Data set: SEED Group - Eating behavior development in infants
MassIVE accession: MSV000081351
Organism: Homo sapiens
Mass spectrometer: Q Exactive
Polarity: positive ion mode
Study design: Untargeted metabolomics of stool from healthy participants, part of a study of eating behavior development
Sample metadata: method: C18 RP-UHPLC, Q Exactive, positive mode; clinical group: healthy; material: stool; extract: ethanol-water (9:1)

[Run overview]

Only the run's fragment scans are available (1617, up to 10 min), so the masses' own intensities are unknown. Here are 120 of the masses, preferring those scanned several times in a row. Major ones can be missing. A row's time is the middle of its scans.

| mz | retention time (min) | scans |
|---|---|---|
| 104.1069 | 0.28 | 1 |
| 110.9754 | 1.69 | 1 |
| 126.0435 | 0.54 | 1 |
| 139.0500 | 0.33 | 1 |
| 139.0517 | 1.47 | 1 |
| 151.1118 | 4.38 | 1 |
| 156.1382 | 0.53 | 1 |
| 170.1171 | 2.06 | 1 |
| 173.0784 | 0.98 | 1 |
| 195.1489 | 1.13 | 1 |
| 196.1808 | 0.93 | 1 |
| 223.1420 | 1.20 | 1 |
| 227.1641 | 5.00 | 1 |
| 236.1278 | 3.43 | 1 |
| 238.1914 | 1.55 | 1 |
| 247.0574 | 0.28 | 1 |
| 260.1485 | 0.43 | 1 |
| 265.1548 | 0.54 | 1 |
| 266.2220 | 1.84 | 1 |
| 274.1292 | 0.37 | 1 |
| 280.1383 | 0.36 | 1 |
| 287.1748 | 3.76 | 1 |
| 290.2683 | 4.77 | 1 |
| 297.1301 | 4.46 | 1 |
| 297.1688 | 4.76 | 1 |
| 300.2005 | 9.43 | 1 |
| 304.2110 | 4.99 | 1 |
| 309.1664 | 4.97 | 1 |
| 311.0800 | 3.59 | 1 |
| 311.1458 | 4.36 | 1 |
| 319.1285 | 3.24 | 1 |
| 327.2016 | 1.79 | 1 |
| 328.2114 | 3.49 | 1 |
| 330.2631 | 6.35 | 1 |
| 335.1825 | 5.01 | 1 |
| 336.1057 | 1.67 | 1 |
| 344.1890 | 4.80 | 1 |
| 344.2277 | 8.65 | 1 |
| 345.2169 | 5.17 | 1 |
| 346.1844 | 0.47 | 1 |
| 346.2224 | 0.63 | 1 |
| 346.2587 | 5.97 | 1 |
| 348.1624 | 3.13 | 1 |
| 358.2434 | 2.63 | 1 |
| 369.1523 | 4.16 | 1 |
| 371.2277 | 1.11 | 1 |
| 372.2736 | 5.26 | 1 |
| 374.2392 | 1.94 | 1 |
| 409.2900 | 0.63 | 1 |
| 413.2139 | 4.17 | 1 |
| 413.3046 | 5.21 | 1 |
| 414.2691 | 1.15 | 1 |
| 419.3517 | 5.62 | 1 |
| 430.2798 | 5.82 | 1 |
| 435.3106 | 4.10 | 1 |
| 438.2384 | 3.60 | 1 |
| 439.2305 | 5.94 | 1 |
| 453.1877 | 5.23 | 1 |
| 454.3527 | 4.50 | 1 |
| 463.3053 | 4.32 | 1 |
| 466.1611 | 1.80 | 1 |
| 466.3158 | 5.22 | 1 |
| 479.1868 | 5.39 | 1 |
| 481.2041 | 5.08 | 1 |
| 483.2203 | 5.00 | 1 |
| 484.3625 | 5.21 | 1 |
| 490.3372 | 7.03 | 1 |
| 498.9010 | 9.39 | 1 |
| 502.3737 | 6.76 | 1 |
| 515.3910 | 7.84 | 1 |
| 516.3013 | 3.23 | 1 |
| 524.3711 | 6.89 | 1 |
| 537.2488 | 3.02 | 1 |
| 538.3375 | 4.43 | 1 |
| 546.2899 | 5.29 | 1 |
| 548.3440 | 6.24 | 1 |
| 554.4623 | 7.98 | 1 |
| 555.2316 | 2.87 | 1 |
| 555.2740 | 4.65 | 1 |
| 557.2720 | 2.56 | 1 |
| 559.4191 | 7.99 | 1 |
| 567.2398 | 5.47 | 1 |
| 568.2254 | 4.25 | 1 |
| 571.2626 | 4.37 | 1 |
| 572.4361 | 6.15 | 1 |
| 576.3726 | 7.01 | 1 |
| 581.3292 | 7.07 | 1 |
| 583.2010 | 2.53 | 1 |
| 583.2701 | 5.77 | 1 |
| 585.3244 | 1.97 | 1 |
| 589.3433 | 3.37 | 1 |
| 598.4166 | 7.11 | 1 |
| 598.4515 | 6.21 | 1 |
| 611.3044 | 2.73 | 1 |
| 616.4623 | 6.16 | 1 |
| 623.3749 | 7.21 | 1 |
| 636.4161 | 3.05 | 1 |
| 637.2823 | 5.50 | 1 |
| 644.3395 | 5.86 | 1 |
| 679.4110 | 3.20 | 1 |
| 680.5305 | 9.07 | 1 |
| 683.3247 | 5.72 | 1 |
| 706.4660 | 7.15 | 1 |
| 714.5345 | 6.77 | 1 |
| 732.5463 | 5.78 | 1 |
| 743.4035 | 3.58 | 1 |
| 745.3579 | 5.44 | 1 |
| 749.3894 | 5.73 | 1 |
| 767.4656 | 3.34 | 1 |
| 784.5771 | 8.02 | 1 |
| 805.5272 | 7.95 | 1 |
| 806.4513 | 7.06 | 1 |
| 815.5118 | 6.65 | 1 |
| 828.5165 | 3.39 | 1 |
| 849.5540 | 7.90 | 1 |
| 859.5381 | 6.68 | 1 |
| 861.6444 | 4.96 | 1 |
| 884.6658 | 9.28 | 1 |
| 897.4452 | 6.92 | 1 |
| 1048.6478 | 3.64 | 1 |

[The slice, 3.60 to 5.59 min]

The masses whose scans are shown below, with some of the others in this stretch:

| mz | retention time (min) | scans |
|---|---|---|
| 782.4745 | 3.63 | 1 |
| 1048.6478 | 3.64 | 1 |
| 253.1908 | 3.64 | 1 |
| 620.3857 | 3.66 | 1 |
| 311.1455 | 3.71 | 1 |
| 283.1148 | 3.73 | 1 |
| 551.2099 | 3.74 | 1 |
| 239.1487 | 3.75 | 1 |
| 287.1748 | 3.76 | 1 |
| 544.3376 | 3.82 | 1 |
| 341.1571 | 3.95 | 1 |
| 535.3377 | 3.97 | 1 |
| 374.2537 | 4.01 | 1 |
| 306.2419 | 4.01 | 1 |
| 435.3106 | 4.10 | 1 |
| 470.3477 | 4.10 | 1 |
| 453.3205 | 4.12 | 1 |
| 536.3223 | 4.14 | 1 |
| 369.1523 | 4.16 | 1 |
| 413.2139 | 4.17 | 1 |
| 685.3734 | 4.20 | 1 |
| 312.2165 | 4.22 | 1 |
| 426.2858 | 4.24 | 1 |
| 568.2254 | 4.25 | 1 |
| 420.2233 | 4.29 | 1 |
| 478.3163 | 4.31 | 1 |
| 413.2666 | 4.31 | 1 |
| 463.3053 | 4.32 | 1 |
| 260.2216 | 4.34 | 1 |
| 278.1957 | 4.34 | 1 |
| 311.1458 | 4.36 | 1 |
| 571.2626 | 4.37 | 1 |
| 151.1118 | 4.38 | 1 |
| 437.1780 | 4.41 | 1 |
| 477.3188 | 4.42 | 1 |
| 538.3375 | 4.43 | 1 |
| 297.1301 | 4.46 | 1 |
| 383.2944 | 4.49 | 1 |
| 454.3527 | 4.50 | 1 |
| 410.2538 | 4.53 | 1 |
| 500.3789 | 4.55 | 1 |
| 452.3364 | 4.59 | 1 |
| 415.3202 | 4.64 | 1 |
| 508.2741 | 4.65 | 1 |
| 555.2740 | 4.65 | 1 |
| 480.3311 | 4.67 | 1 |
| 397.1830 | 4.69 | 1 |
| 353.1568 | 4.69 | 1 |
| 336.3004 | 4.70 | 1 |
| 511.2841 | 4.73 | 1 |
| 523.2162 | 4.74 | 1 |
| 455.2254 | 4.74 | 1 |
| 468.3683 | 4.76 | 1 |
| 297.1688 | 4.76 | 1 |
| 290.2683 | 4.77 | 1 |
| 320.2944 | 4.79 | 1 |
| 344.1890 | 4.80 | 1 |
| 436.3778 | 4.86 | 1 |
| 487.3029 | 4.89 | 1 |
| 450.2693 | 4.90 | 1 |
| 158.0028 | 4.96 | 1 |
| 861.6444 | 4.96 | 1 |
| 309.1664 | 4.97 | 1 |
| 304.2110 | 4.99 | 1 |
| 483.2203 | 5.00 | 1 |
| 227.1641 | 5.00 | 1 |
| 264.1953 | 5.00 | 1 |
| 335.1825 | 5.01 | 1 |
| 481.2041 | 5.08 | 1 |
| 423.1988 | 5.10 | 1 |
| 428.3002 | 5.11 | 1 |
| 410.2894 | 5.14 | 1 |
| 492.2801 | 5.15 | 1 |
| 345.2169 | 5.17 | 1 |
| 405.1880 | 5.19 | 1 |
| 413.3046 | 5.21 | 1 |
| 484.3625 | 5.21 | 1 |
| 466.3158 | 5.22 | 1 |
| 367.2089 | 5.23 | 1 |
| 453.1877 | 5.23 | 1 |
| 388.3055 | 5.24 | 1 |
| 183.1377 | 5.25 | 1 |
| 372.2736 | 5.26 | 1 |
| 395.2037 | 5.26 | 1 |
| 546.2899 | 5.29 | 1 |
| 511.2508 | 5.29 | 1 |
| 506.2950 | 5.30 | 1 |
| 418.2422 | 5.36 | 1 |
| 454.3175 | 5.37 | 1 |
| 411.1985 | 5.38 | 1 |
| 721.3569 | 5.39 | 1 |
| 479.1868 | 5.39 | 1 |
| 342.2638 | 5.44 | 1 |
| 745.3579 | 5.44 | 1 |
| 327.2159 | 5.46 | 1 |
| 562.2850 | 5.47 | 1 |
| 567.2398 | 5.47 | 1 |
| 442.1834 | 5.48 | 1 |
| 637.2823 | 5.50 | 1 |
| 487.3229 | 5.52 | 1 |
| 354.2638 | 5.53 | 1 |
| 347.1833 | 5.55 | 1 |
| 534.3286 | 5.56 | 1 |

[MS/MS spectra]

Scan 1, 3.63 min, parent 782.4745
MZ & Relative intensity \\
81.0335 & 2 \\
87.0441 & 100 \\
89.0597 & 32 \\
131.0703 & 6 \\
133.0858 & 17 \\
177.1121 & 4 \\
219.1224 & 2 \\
Low-mass fragments fit 131.0703 C6H11O3+, 89.0597 C4H9O2+, 87.0441 C4H7O2+. Commonly read as 89.0597 (polyethylene glycol unit), though other structures fit. No confident formula. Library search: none.

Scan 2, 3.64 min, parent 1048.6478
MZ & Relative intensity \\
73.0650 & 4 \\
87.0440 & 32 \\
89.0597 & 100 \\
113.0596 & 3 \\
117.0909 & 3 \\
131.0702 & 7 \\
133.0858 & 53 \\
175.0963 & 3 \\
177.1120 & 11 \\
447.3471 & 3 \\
Tentatively OCCOCCOCCOCCOCCOCCOCCOCCOCCOCCOCCOCCOCCOCCOCCOCCOCCOCCOCCOCCOCCOCCOCCO (C46H94O24, [M+NH4]+). This scan alone may not settle the call. Estimated probability 0.61.
Peak assignments:
  m/z 87.0440 C4H7O2+
  m/z 89.0597 C4H9O2+
  m/z 131.0702 C6H11O3+
  m/z 177.1120 C8H17O4+
Chance of each structure for C46H94O24 [M+NH4]+:
  0.61 OCCOCCOCCOCCOCCOCCOCCOCCOCCOCCOCCOCCOCCOCCOCCOCCOCCOCCOCCOCCOCCOCCOCCO
  0.39 something else

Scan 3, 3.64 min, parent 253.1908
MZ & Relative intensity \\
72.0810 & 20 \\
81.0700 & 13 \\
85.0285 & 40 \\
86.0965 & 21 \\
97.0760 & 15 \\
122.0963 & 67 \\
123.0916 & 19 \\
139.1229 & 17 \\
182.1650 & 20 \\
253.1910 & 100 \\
Low-mass fragments fit 139.1229 C8H15N2+, 123.0916 C7H11N2+, 122.0963 C8H12N+, 97.0760 C5H9N2+, 86.0965 C5H12N+, 85.0285 C4H5O2+, 81.0700 C6H9+, 72.0810 C4H10N+. Commonly read as 86.0965 (leucine or isoleucine immonium), though other structures fit. Tentative formulas, best first: C14H25N2O2+, score 0.44. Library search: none.

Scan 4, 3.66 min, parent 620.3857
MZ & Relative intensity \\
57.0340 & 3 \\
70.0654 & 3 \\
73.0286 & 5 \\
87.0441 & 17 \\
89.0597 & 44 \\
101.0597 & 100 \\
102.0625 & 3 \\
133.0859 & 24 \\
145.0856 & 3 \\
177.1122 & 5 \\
Tentatively CCOC(=O)CCOCCOCCOCCOCCOCCOCCOCCOCCOCCOCCOCCO (C27H54O14, [M+NH4]+). Estimated probability 0.51.
Peak assignments:
  m/z 73.0286 C3H5O2+
  m/z 87.0441 C4H7O2+
  m/z 89.0597 C4H9O2+
  m/z 101.0597 C5H9O2+
  m/z 177.1122 C8H17O4+
Chance of each structure for C27H54O14 [M+NH4]+:
  0.51 CCOC(=O)CCOCCOCCOCCOCCOCCOCCOCCOCCOCCOCCOCCO
  0.03 CCC(=O)OCCOCCOCCOCCOCCOCCOCCOCCOCCOCCOCCOCCO (in silico)
  0.46 something else

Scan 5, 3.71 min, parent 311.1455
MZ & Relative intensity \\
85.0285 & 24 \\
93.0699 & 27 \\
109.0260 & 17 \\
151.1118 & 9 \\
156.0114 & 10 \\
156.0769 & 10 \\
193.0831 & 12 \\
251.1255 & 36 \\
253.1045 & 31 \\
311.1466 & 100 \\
Losses from the precursor: C2H4O2 to 251.1255. Low-mass fragments fit 151.1118 C10H15O+, 93.0699 C7H9+, 85.0285 C4H5O2+. No confident formula. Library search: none.

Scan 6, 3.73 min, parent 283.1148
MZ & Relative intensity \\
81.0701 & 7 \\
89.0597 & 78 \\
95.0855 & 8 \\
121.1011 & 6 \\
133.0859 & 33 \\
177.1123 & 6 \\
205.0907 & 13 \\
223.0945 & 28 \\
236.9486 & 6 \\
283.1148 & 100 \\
Likely formula C12H20O6 ([M+Na]+, ion C12H20NaO6+). Estimated probability 0.85.
Peak assignments:
  m/z 81.0701 C6H9+
  m/z 89.0597 C4H9O2+ (loss of C8H11NaO4)
  m/z 95.0855 C7H11+ (loss of C5H9NaO6)
  m/z 121.1011 C9H13+ (loss of C3H7NaO6)
  m/z 177.1123 C8H17O4+ (loss of C4H3NaO2)
  m/z 223.0945 C10H16NaO4+ (loss of C2H4O2)
  m/z 283.1148 C12H20NaO6+ (precursor)

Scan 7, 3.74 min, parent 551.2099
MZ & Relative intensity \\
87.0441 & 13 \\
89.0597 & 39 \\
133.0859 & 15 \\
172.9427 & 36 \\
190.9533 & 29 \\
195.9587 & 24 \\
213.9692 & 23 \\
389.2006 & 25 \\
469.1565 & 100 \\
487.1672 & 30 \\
Low-mass fragments fit 89.0597 C4H9O2+, 87.0441 C4H7O2+. Commonly read as 89.0597 (polyethylene glycol unit), though other structures fit. No confident formula. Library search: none.

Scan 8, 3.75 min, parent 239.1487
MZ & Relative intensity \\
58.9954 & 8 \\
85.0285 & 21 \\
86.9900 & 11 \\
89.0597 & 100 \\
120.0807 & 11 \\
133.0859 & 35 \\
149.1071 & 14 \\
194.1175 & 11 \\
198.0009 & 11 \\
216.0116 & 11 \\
Low-mass fragments fit 149.1071 C9H13N2+, 120.0807 C8H10N+, 89.0597 C4H9O2+. Commonly read as 89.0597 (polyethylene glycol unit), though other structures fit. Tentative formulas, best first: C10H23O6+, score 0.27. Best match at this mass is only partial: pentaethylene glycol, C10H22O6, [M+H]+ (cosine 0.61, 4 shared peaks).

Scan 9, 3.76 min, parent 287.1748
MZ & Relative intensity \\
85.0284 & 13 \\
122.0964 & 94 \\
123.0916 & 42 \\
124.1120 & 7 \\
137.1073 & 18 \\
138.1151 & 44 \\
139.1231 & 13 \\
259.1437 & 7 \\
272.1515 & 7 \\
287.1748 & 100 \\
Likely formula C17H22N2O2 ([M+H]+, ion C17H23N2O2+). Estimated probability 0.84.
Peak assignments:
  m/z 85.0284 C4H5O2+
  m/z 122.0964 C8H12N+ (loss of C9H11NO2)
  m/z 123.0916 C7H11N2+ (loss of C10H12O2)
  m/z 124.1120 C8H14N+ (loss of C9H9NO2)
  m/z 137.1073 C8H13N2+ (loss of C9H10O2)
  m/z 139.1231 C8H15N2+ (loss of C9H8O2)
  m/z 259.1437 C15H19N2O2+ (loss of C2H4)
  m/z 287.1748 C17H23N2O2+ (precursor)

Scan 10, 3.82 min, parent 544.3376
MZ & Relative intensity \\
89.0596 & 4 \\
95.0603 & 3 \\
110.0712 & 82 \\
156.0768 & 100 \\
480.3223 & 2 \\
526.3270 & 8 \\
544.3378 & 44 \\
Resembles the [M+H]+ spectrum of His-HDCA (CC(CCC(=O)NC(Cc1c[nH]cn1)C(=O)O)C1CCC2C3CC(O)C4CC(O)CCC4(C)C3CCC12C, m/z 530.3588); the precursor differs by +O -H2. (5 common, 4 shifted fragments) Formula C30H45N3O6, [M+H]+. Probably CH2 oxidized to a carbonyl; the site is not known.
Peak assignments:
  m/z 95.0603 C5H7N2+
  m/z 110.0712 C5H8N3+
  m/z 156.0768 C6H10N3O2+
  m/z 480.3223 C29H42N3O3+ (loss of CH2O2 + H2O)
  m/z 526.3270 C30H44N3O5+ (loss of H2O)
  m/z 544.3378 C30H46N3O6+ (precursor)

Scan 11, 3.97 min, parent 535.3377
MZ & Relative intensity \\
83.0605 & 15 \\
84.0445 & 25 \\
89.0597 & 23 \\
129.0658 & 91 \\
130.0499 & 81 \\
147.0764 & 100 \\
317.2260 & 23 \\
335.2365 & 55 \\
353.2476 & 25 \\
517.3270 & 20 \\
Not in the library, but it fragments like Gln-aMCA (CC(CCC(=O)NC(CCC(N)=O)C(=O)O)C1CCC2C3C(O)C(O)C4CC(O)CCC4(C)C3CCC12C) offset by -2.0157 = -H2. (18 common, 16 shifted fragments) Ion C29H47N2O7+, neutral C29H46N2O7. Likely change: two fewer hydrogens (one more ring or double bond). The scaffold is a hypothesis.
Peak assignments:
  m/z 83.0605 C4H7N2+
  m/z 84.0445 C4H6NO+
  m/z 129.0658 C5H9N2O2+
  m/z 130.0499 C5H8NO3+
  m/z 147.0764 C5H11N2O3+
  m/z 353.2476 C24H33O2+ (loss of C5H14N2O5)
  m/z 517.3270 C29H45N2O6+ (loss of H2O)

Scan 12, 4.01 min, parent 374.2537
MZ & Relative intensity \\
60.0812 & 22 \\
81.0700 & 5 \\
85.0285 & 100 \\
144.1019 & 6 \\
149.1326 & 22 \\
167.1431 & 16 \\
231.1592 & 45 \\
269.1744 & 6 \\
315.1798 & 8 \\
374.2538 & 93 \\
Lipid: CAR 12:1;O2 (C19H35NO6, [M+H]+). Only the carbons, unsaturation and extra oxygens of the chain are known.
Peak assignments:
  m/z 60.0812 C3H10N+
  m/z 81.0700 C6H9+
  m/z 85.0285 C4H5O2+
  m/z 144.1019 C7H14NO2+
  m/z 149.1326 C11H17+
  m/z 167.1431 C11H19O+
  m/z 231.1592 C12H23O4+ (loss of C7H13NO2)
  m/z 269.1744 C15H25O4+ (loss of C4H11NO2)
  m/z 315.1798 C16H27O6+ (loss of C3H9N)
  m/z 374.2538 C19H36NO6+ (precursor)

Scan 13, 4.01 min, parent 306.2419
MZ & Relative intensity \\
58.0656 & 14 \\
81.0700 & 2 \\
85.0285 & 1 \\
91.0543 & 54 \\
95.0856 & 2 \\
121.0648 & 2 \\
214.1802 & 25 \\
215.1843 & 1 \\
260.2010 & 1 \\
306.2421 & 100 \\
Likely formula C19H32NO2 ([M]+, ion C19H32NO2+). Estimated probability 0.96.
Peak assignments:
  m/z 58.0656 C3H8N+
  m/z 91.0543 C7H7+
  m/z 121.0648 C8H9O+ (loss of C11H23NO)
  m/z 214.1802 C12H24NO2+ (loss of C7H8)
  m/z 306.2421 C19H32NO2+ (precursor)
Chance of each structure for C19H32NO2 [M]+:
  0.21 C[N+](C)(CCCCCCCCCC(=O)O)Cc1ccccc1 (in silico)
  0.79 something else

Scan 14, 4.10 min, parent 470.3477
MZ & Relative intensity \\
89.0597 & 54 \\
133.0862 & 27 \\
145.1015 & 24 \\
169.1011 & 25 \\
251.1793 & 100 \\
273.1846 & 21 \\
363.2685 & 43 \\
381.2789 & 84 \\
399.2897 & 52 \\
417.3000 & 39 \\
Likely formula C26H44O6 ([M+NH4]+, ion C26H48NO6+). Estimated probability 0.94.
Peak assignments:
  m/z 145.1015 C11H13+
  m/z 169.1011 C13H13+
  m/z 251.1793 C19H23+
  m/z 381.2789 C26H37O2+
  m/z 399.2897 C26H39O3+
  m/z 417.3000 C26H41O4+ (loss of 2 H2O + NH3)
Chance of each structure for C26H44O6 [M+NH4]+:
  0.09 CCC1C(O)C2C(CC(O)C3(C)C2CC(O)C3C(C)CCC(=O)O)C2(C)CCC(O)CC12
  0.03 CC(C=CC(C)C1CC(O)C2C1(C)CCC1C3(C)CCC(O)C(O)C3C(O)CC12O)CO
  0.88 something else

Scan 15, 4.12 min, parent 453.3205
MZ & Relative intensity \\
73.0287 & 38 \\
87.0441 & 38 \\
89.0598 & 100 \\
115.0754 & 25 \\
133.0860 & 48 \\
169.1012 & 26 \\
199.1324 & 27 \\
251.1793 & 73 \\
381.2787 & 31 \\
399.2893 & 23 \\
Comes out with scan 14, and the two masses fit one molecule, C26H44O6, as [M+NH4]+ there and [M+H]+ here. The ion is then C26H45O6+.
Peak assignments:
  m/z 73.0287 C3H5O2+
  m/z 87.0441 C4H7O2+
  m/z 115.0754 C6H11O2+
  m/z 169.1012 C13H13+
  m/z 199.1324 C11H19O3+
  m/z 381.2787 C26H37O2+
  m/z 399.2893 C26H39O3+ (loss of 3 H2O)

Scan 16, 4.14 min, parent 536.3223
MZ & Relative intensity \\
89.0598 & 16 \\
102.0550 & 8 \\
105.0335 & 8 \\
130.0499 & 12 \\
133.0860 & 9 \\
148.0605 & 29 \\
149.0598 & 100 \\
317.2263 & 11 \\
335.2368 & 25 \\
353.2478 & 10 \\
Likely formula C29H45NO8 ([M+H]+, ion C29H46NO8+). Estimated probability 0.92. Likely class: Steroids and steroid derivatives.
Peak assignments:
  m/z 102.0550 C4H8NO2+
  m/z 105.0335 C7H5O+
  m/z 130.0499 C5H8NO3+
  m/z 148.0605 C5H10NO4+
  m/z 149.0598 C9H9O2+
  m/z 353.2478 C24H33O2+ (loss of C5H13NO6)

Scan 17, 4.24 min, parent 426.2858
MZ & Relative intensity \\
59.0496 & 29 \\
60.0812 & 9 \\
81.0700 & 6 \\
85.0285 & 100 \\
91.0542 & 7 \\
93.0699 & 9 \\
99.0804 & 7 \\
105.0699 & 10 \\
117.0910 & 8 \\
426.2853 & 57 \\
Fragments are those of a acylcarnitine. Mass fits CAR 16:3;O2, C23H39NO6, as [M+H]+. The places of the oxygens and of any double bond are not determined.
Peak assignments:
  m/z 59.0496 C3H7O+
  m/z 60.0812 C3H10N+
  m/z 81.0700 C6H9+
  m/z 85.0285 C4H5O2+
  m/z 91.0542 C7H7+
  m/z 93.0699 C7H9+
  m/z 99.0804 C6H11O+
  m/z 105.0699 C8H9+
  m/z 117.0910 C6H13O2+
  m/z 426.2853 C23H40NO6+ (precursor)

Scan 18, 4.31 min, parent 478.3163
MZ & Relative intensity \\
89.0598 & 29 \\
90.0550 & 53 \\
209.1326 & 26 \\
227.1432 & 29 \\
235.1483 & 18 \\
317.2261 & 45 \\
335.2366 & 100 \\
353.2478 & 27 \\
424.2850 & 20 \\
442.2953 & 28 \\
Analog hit: Ala-aMCA | CC(NC(=O)CCC(C)C1CCC2C3C(O)C(O)C4CC(O)CCC4(C)C3CCC12C)C(=O)O | [M+H]+ | delta -2.0157 | -H2. 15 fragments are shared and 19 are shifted. That gives C27H43NO6 ([M+H]+). The formula is firmer than the structure.
Peak assignments:
  m/z 90.0550 C3H8NO2+
  m/z 209.1326 C16H17+
  m/z 227.1432 C16H19O+
  m/z 235.1483 C18H19+
  m/z 317.2261 C24H29+
  m/z 335.2366 C24H31O+
  m/z 353.2478 C24H33O2+
  m/z 424.2850 C27H38NO3+ (loss of 3 H2O)
  m/z 442.2953 C27H40NO4+ (loss of 2 H2O)

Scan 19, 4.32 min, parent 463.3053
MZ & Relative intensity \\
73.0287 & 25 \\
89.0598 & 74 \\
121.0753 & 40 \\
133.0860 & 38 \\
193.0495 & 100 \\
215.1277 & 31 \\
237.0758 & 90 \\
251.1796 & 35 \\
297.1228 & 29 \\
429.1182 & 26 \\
Ion formula probably C27H43O6+. Estimated probability 0.78.
Peak assignments:
  m/z 73.0287 C3H5O2+
  m/z 193.0495 C10H9O4+
  m/z 215.1277 C11H19O4+
  m/z 237.0758 C12H13O5+
  m/z 251.1796 C19H23+

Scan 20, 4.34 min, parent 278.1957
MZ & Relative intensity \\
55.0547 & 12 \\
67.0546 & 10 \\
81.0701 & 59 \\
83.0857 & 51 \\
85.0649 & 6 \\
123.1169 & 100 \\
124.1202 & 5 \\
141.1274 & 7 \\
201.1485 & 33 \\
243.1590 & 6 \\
Likely formula C13H24O5 ([M+NH4]+, ion C13H28NO5+). Estimated probability 0.99.
Peak assignments:
  m/z 55.0547 C4H7+
  m/z 67.0546 C5H7+
  m/z 81.0701 C6H9+
  m/z 83.0857 C6H11+ (loss of C7H17NO5)
  m/z 85.0649 C5H9O+ (loss of C8H19NO4)
  m/z 123.1169 C9H15+
  m/z 141.1274 C9H17O+ (loss of C4H11NO4)
  m/z 201.1485 C11H21O3+ (loss of C2H7NO2)
  m/z 243.1590 C13H23O4+ (loss of H2O + NH3)

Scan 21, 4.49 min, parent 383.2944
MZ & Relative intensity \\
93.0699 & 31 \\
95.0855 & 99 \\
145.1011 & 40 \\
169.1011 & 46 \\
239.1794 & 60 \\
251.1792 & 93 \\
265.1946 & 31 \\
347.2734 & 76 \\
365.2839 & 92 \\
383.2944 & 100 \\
The ion is C26H39O2+. Estimated probability 0.99.
Peak assignments:
  m/z 93.0699 C7H9+
  m/z 95.0855 C7H11+
  m/z 145.1011 C11H13+
  m/z 169.1011 C13H13+
  m/z 239.1794 C18H23+ (loss of C8H16O2)
  m/z 251.1792 C19H23+ (loss of C7H16O2)
  m/z 265.1946 C20H25+ (loss of C6H14O2)
  m/z 347.2734 C26H35+ (loss of 2 H2O)
  m/z 365.2839 C26H37O+ (loss of H2O)
  m/z 383.2944 C26H39O2+ (precursor)

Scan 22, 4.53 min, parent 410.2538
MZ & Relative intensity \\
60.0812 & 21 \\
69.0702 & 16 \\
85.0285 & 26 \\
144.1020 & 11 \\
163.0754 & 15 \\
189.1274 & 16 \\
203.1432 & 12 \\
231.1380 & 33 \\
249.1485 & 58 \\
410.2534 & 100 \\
Level 3: CAR 15:4;O2 | C22H35NO6 | [M+H]+.
Peak assignments:
  m/z 60.0812 C3H10N+
  m/z 69.0702 C5H9+
  m/z 85.0285 C4H5O2+
  m/z 144.1020 C7H14NO2+
  m/z 163.0754 C10H11O2+
  m/z 189.1274 C13H17O+
  m/z 203.1432 C14H19O+
  m/z 231.1380 C15H19O2+ (loss of C7H17NO4)
  m/z 249.1485 C15H21O3+ (loss of C7H15NO3)
  m/z 410.2534 C22H36NO6+ (precursor)

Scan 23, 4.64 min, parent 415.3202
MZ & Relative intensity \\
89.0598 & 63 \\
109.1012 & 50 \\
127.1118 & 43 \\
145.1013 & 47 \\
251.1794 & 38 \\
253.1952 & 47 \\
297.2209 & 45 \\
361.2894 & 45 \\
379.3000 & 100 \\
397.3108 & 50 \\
Level 3: related to the [M+H-2H2O]+ ion of 5beta-Bufol, CC(CCCC(C)(O)CO)C1CCC2C3C(O)CC4CC(O)CCC4(C)C3CC(O)C12C, with -H2 (-2.0157 Da). (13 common, 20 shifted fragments) Ion formula C27H43O3+. The scaffold is a hypothesis.
Peak assignments:
  m/z 109.1012 C8H13+
  m/z 145.1013 C11H13+
  m/z 253.1952 C19H25+ (loss of C8H18O3)
  m/z 297.2209 C21H29O+ (loss of C6H14O2)
  m/z 361.2894 C27H37+ (loss of 3 H2O)
  m/z 379.3000 C27H39O+ (loss of 2 H2O)
  m/z 397.3108 C27H41O2+ (loss of H2O)

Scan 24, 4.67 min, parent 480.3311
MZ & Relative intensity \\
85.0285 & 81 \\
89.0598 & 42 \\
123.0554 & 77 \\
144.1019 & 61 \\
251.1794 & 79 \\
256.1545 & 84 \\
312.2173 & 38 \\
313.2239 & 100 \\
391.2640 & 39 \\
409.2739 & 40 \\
Lipid: CAR 20:4;O2 (C27H45NO6, [M+H]+).
Peak assignments:
  m/z 85.0285 C4H5O2+
  m/z 144.1019 C7H14NO2+
  m/z 251.1794 C19H23+
  m/z 256.1545 C13H22NO4+
  m/z 312.2173 C17H30NO4+ (loss of C10H16O2)
  m/z 391.2640 C27H35O2+
  m/z 409.2739 C27H37O3+

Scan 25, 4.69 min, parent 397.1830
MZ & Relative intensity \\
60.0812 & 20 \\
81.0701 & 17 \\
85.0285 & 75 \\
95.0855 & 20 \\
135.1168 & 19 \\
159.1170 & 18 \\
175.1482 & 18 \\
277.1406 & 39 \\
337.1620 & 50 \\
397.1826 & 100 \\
Losses from the precursor: C2H4O2 to 337.1620. Low-mass fragments fit 159.1170 C12H15+, 135.1168 C10H15+, 95.0855 C7H11+, 85.0285 C4H5O2+, 81.0701 C6H9+, 60.0812 C3H10N+. Commonly read as 85.0285 (the acylcarnitine marker), though other structures fit. No confident formula. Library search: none.

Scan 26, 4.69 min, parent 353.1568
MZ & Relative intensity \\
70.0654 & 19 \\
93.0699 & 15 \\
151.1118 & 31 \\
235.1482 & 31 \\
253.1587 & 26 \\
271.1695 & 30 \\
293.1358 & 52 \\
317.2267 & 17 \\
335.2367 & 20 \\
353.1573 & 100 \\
Losses from the precursor: C2H4O2 to 293.1358. Low-mass fragments fit 151.1118 C10H15O+, 93.0699 C7H9+, 70.0654 C4H8N+. Commonly read as 70.0654 (proline immonium), though other structures fit. No confident formula. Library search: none.

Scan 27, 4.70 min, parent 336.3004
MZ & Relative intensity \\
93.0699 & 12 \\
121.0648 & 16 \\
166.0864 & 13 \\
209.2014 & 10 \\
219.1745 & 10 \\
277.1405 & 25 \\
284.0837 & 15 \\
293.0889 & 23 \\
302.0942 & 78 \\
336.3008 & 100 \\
Low-mass fragments fit 121.0648 C8H9O+, 93.0699 C7H9+. No confident formula. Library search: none.

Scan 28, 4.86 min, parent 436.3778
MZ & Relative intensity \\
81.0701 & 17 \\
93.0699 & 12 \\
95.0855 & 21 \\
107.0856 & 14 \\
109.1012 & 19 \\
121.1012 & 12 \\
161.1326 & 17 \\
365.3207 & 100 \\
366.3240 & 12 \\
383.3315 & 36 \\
Level 3: related to the [M+NH4]+ ion of trihydroxycholestanoic acid, CC(CCCC(C)C1CCC2C3C(O)CC4CC(O)CCC4(C)C3CC(O)C12C)C(=O)O, with -O2 (-31.9898 Da). 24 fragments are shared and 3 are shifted. Formula C27H46O3, [M+NH4]+. The formula is firmer than the structure.
Peak assignments:
  m/z 81.0701 C6H9+
  m/z 93.0699 C7H9+
  m/z 95.0855 C7H11+
  m/z 107.0856 C8H11+
  m/z 109.1012 C8H13+
  m/z 121.1012 C9H13+
  m/z 161.1326 C12H17+
  m/z 365.3207 C27H41+
  m/z 383.3315 C27H43O+ (loss of 2 H2O + NH3)

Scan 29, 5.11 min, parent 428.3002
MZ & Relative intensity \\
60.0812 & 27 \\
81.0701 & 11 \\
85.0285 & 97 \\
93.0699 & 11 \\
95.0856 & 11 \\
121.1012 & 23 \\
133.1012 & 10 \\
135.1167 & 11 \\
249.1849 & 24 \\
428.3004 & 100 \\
CAR 16:2;O2, C23H41NO6, [M+H]+; acylcarnitine by its class-specific fragments.
Peak assignments:
  m/z 60.0812 C3H10N+
  m/z 81.0701 C6H9+
  m/z 85.0285 C4H5O2+
  m/z 93.0699 C7H9+
  m/z 95.0856 C7H11+
  m/z 121.1012 C9H13+
  m/z 135.1167 C10H15+
  m/z 249.1849 C16H25O2+ (loss of C7H17NO4)
  m/z 428.3004 C23H42NO6+ (precursor)

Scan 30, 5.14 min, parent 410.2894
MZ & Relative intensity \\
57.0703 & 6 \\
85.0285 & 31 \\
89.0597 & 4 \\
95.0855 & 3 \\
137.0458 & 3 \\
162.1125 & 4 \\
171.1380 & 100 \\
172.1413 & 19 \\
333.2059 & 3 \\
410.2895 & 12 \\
Appears at about the same time as scan 29, and together they fit one molecule, C23H41NO6, as [M+H]+ there and [M+H-H2O]+ here. So this ion is probably C23H40NO5+.
Peak assignments:
  m/z 57.0703 C4H9+
  m/z 85.0285 C4H5O2+
  m/z 171.1380 C10H19O2+
  m/z 410.2895 C23H40NO5+ (precursor)

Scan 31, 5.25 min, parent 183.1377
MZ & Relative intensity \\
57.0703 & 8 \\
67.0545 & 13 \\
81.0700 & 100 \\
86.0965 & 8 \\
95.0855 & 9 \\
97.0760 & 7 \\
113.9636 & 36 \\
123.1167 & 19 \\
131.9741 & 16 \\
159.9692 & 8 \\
The ion is C11H19O2+. Estimated probability 0.97.
Peak assignments:
  m/z 57.0703 C4H9+ (loss of C7H10O2)
  m/z 67.0545 C5H7+ (loss of C6H12O2)
  m/z 81.0700 C6H9+ (loss of C5H10O2)
  m/z 95.0855 C7H11+ (loss of C4H8O2)
  m/z 123.1167 C9H15+ (loss of C2H4O2)

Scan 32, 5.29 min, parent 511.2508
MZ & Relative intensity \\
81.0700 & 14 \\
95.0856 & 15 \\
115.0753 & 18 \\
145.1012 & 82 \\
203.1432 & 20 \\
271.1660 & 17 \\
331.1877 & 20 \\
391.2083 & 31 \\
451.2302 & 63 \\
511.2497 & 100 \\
[M+Na]+ of C24H40O10; a weak lead is (4,6,8,10-tetraacetyloxy-7-propylundecan-2-yl) acetate, CCCC(C(CC(C)OC(C)=O)OC(C)=O)C(CC(CC(C)OC(C)=O)OC(C)=O)OC(C)=O or something close to it. Estimated probability 0.50.
Peak assignments:
  m/z 81.0700 C6H9+
  m/z 95.0856 C7H11+
  m/z 115.0753 C6H11O2+
  m/z 145.1012 C11H13+
  m/z 203.1432 C14H19O+
  m/z 271.1660 C16H24NaO2+
  m/z 331.1877 C18H28NaO4+ (loss of C6H12O6)
  m/z 391.2083 C20H32NaO6+ (loss of C4H8O4)
  m/z 451.2302 C22H36NaO8+ (loss of C2H4O2)
  m/z 511.2497 C24H40NaO10+ (precursor)
Chance of each structure for C24H40O10 [M+Na]+:
  0.11 (4,6,8,10-tetraacetyloxy-7-propylundecan-2-yl) acetate, CCCC(C(CC(C)OC(C)=O)OC(C)=O)C(CC(CC(C)OC(C)=O)OC(C)=O)OC(C)=O
  0.89 something else

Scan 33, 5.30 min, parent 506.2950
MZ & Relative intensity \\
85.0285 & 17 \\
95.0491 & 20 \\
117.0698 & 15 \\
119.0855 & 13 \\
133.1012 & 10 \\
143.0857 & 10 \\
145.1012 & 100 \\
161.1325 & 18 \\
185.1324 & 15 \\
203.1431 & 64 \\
Comes out with scan 32, and the two masses fit one molecule, C24H40O10, as [M+Na]+ there and [M+NH4]+ here. The ion is then C24H44NO10+.
Peak assignments:
  m/z 85.0285 C4H5O2+
  m/z 95.0491 C6H7O+
  m/z 117.0698 C9H9+
  m/z 119.0855 C9H11+
  m/z 143.0857 C11H11+
  m/z 145.1012 C11H13+
  m/z 161.1325 C12H17+
  m/z 185.1324 C14H17+
  m/z 203.1431 C14H19O+

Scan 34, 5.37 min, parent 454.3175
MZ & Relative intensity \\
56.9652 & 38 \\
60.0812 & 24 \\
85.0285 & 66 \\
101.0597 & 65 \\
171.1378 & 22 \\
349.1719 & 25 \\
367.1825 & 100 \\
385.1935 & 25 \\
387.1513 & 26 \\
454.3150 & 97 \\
CAR 18:3;O2, C25H43NO6, [M+H]+; acylcarnitine by its class-specific fragments.
Peak assignments:
  m/z 60.0812 C3H10N+
  m/z 85.0285 C4H5O2+
  m/z 101.0597 C5H9O2+
  m/z 171.1378 C10H19O2+
  m/z 454.3150 C25H44NO6+ (precursor)

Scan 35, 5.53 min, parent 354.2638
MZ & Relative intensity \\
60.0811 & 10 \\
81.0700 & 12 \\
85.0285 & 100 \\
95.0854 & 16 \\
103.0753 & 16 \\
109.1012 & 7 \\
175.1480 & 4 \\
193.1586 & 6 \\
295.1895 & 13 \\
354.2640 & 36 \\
CAR 13:2, C20H35NO4, [M+H]+; acylcarnitine by its class-specific fragments. The chain is known only by its carbons and double bonds.
Peak assignments:
  m/z 60.0811 C3H10N+
  m/z 81.0700 C6H9+
  m/z 85.0285 C4H5O2+
  m/z 95.0854 C7H11+
  m/z 103.0753 C5H11O2+
  m/z 109.1012 C8H13+
  m/z 175.1480 C13H19+ (loss of C7H17NO4)
  m/z 193.1586 C13H21O+ (loss of C7H15NO3)
  m/z 295.1895 C17H27O4+ (loss of C3H9N)
  m/z 354.2640 C20H36NO4+ (precursor)

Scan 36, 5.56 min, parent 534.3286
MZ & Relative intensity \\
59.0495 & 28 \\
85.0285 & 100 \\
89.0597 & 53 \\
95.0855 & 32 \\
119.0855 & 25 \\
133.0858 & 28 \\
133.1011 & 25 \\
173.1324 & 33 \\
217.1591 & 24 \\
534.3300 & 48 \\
Ion formula probably C26H48NO10+. This scan alone may not settle the call. Estimated probability 0.61.
Peak assignments:
  m/z 59.0495 C3H7O+
  m/z 85.0285 C4H5O2+
  m/z 89.0597 C4H9O2+
  m/z 95.0855 C7H11+
  m/z 119.0855 C9H11+
  m/z 173.1324 C13H17+
  m/z 217.1591 C15H21O+
  m/z 534.3300 C26H48NO10+ (precursor)

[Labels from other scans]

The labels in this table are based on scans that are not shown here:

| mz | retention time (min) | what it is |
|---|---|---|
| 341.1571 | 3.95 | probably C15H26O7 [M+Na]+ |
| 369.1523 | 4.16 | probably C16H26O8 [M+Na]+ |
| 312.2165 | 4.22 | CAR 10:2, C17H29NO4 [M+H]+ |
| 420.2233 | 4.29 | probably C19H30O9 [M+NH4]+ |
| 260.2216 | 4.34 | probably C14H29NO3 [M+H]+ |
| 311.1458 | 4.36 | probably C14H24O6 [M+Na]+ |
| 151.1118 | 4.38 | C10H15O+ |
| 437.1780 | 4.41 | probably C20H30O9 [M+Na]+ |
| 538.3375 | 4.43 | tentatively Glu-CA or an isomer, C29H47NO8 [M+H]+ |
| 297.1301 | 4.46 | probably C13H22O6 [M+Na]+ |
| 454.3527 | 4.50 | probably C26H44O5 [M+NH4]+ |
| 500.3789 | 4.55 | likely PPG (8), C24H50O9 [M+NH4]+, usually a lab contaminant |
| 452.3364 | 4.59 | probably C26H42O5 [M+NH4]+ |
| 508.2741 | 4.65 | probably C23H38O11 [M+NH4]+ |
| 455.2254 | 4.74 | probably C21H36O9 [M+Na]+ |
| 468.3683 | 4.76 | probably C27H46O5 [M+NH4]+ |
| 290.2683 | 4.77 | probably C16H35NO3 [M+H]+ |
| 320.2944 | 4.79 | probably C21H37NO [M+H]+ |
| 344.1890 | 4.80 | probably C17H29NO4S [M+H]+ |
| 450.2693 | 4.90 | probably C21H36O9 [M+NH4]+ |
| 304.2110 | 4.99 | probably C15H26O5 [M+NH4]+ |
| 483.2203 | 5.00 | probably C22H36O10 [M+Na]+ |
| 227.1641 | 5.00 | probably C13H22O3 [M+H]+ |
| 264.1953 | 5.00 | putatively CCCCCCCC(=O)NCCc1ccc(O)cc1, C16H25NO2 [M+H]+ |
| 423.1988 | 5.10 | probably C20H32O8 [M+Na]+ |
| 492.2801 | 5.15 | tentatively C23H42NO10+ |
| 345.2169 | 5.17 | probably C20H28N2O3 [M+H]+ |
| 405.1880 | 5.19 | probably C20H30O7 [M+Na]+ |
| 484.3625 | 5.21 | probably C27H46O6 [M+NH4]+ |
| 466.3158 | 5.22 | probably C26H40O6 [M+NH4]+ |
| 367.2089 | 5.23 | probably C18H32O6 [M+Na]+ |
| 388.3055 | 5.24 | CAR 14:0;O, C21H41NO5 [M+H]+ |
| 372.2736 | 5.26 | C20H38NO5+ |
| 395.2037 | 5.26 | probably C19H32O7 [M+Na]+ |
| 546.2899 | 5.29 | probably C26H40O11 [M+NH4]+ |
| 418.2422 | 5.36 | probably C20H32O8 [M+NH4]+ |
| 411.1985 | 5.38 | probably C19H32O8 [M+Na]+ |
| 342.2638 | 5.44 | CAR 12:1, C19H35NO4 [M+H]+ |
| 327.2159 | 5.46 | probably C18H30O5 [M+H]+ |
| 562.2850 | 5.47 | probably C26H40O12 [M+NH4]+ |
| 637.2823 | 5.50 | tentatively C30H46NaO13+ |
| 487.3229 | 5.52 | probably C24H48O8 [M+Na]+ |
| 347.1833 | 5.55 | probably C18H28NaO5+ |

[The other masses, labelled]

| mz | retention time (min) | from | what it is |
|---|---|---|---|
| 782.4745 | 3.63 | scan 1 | not assigned |
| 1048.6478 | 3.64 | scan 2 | tentatively OCCOCCOCCOCCOCCOCCOCCOCCOCCOCCOCCOCCOCCOCCOCCOCCOCCOCCOCCOCCOCCOCCOCCO, C46H94O24 [M+NH4]+, usually a lab contaminant |
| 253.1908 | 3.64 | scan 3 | not assigned |
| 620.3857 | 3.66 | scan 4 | tentatively CCOC(=O)CCOCCOCCOCCOCCOCCOCCOCCOCCOCCOCCOCCO, C27H54O14 [M+NH4]+, usually a lab contaminant |
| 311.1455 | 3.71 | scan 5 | not assigned |
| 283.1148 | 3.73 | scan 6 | probably C12H20O6 [M+Na]+ |
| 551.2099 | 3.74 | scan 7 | not assigned |
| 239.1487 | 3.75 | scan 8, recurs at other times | not assigned (perhaps background, or a peak's tail) |
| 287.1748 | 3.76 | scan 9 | probably C17H22N2O2 [M+H]+ |
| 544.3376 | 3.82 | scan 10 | probably C30H45N3O6 [M+H]+ |
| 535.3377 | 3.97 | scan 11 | C29H47N2O7+ |
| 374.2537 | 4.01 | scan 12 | CAR 12:1;O2, C19H35NO6 [M+H]+ |
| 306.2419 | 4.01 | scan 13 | probably C19H32NO2 [M]+ |
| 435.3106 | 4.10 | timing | probably [M+H-H2O]+ of the molecule that gives 453.3205 (C26H44O6) |
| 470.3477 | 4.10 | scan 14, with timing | probably [M+NH4]+ of the molecule that gives 453.3205 (C26H44O6) |
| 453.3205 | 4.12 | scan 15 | probably C26H44O6 [M+H]+ |
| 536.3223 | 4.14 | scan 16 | probably C29H45NO8 [M+H]+ |
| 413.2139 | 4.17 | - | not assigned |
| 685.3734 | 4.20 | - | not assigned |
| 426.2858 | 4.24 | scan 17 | CAR 16:3;O2, C23H39NO6 [M+H]+ |
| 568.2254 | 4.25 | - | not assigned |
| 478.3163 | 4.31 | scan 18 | probably C27H43NO6 [M+H]+ |
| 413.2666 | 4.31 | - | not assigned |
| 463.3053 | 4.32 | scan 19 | tentatively C27H43O6+ |
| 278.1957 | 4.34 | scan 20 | probably C13H24O5 [M+NH4]+ |
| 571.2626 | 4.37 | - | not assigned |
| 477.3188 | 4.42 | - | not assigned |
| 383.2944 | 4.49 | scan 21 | C26H39O2+ |
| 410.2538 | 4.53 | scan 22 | CAR 15:4;O2, C22H35NO6 [M+H]+ |
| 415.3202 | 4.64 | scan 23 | C27H43O3+ |
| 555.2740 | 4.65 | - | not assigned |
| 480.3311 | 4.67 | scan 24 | CAR 20:4;O2, C27H45NO6 [M+H]+ |
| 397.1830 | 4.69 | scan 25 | not assigned |
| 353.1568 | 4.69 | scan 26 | not assigned |
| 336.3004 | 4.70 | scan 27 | not assigned |
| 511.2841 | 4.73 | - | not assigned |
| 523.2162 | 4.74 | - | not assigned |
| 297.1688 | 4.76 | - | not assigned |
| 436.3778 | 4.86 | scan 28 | probably C27H46O3 [M+NH4]+ |
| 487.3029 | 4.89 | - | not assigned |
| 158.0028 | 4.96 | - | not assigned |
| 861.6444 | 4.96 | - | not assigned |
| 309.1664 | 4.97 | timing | probably [M+Na]+ of the molecule that gives 304.2110 (C15H26O5) |
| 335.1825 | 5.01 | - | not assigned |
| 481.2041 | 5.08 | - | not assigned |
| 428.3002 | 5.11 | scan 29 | CAR 16:2;O2, C23H41NO6 [M+H]+ |
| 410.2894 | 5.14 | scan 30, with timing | probably [M+H-H2O]+ of the molecule that gives 428.3002 (CAR 16:2;O2) |
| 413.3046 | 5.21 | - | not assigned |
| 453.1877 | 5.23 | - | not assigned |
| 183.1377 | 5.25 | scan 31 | C11H19O2+ |
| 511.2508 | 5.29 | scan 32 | tentatively (4,6,8,10-tetraacetyloxy-7-propylundecan-2-yl) acetate or an isomer, C24H40O10 [M+Na]+ |
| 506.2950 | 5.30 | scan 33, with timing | probably [M+NH4]+ of the molecule that gives 511.2508 (C24H40O10) |
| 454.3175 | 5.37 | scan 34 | CAR 18:3;O2, C25H43NO6 [M+H]+ |
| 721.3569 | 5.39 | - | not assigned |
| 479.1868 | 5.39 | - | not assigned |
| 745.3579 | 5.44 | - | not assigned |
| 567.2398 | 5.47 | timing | probably [M+Na]+ of the molecule that gives 562.2850 (C26H40O12) |
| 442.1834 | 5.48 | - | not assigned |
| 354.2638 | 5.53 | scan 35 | CAR 13:2, C20H35NO4 [M+H]+ |
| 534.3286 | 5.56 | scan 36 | tentatively C26H48NO10+ |

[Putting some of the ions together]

- At 4.12 min, 3 masses probably come from one molecule, C26H44O6: 453.3205 [M+H]+, 470.3477 [M+NH4]+ and 435.3106 [M+H-H2O]+.
- At 4.99 min, 2 masses probably come from one molecule, C15H26O5: 304.2110 [M+NH4]+ and 309.1664 [M+Na]+.
- At 5.11 min, 2 masses probably come from one molecule, CAR 16:2;O2 (C23H41NO6): 428.3002 [M+H]+ and 410.2894 [M+H-H2O]+.
- At 5.29 min, 2 masses probably come from one molecule, tentatively (4,6,8,10-tetraacetyloxy-7-propylundecan-2-yl) acetate or an isomer (C24H40O10): 511.2508 [M+Na]+ and 506.2950 [M+NH4]+.
- At 5.47 min, 2 masses probably come from one molecule, C26H40O12: 562.2850 [M+NH4]+ and 567.2398 [M+Na]+.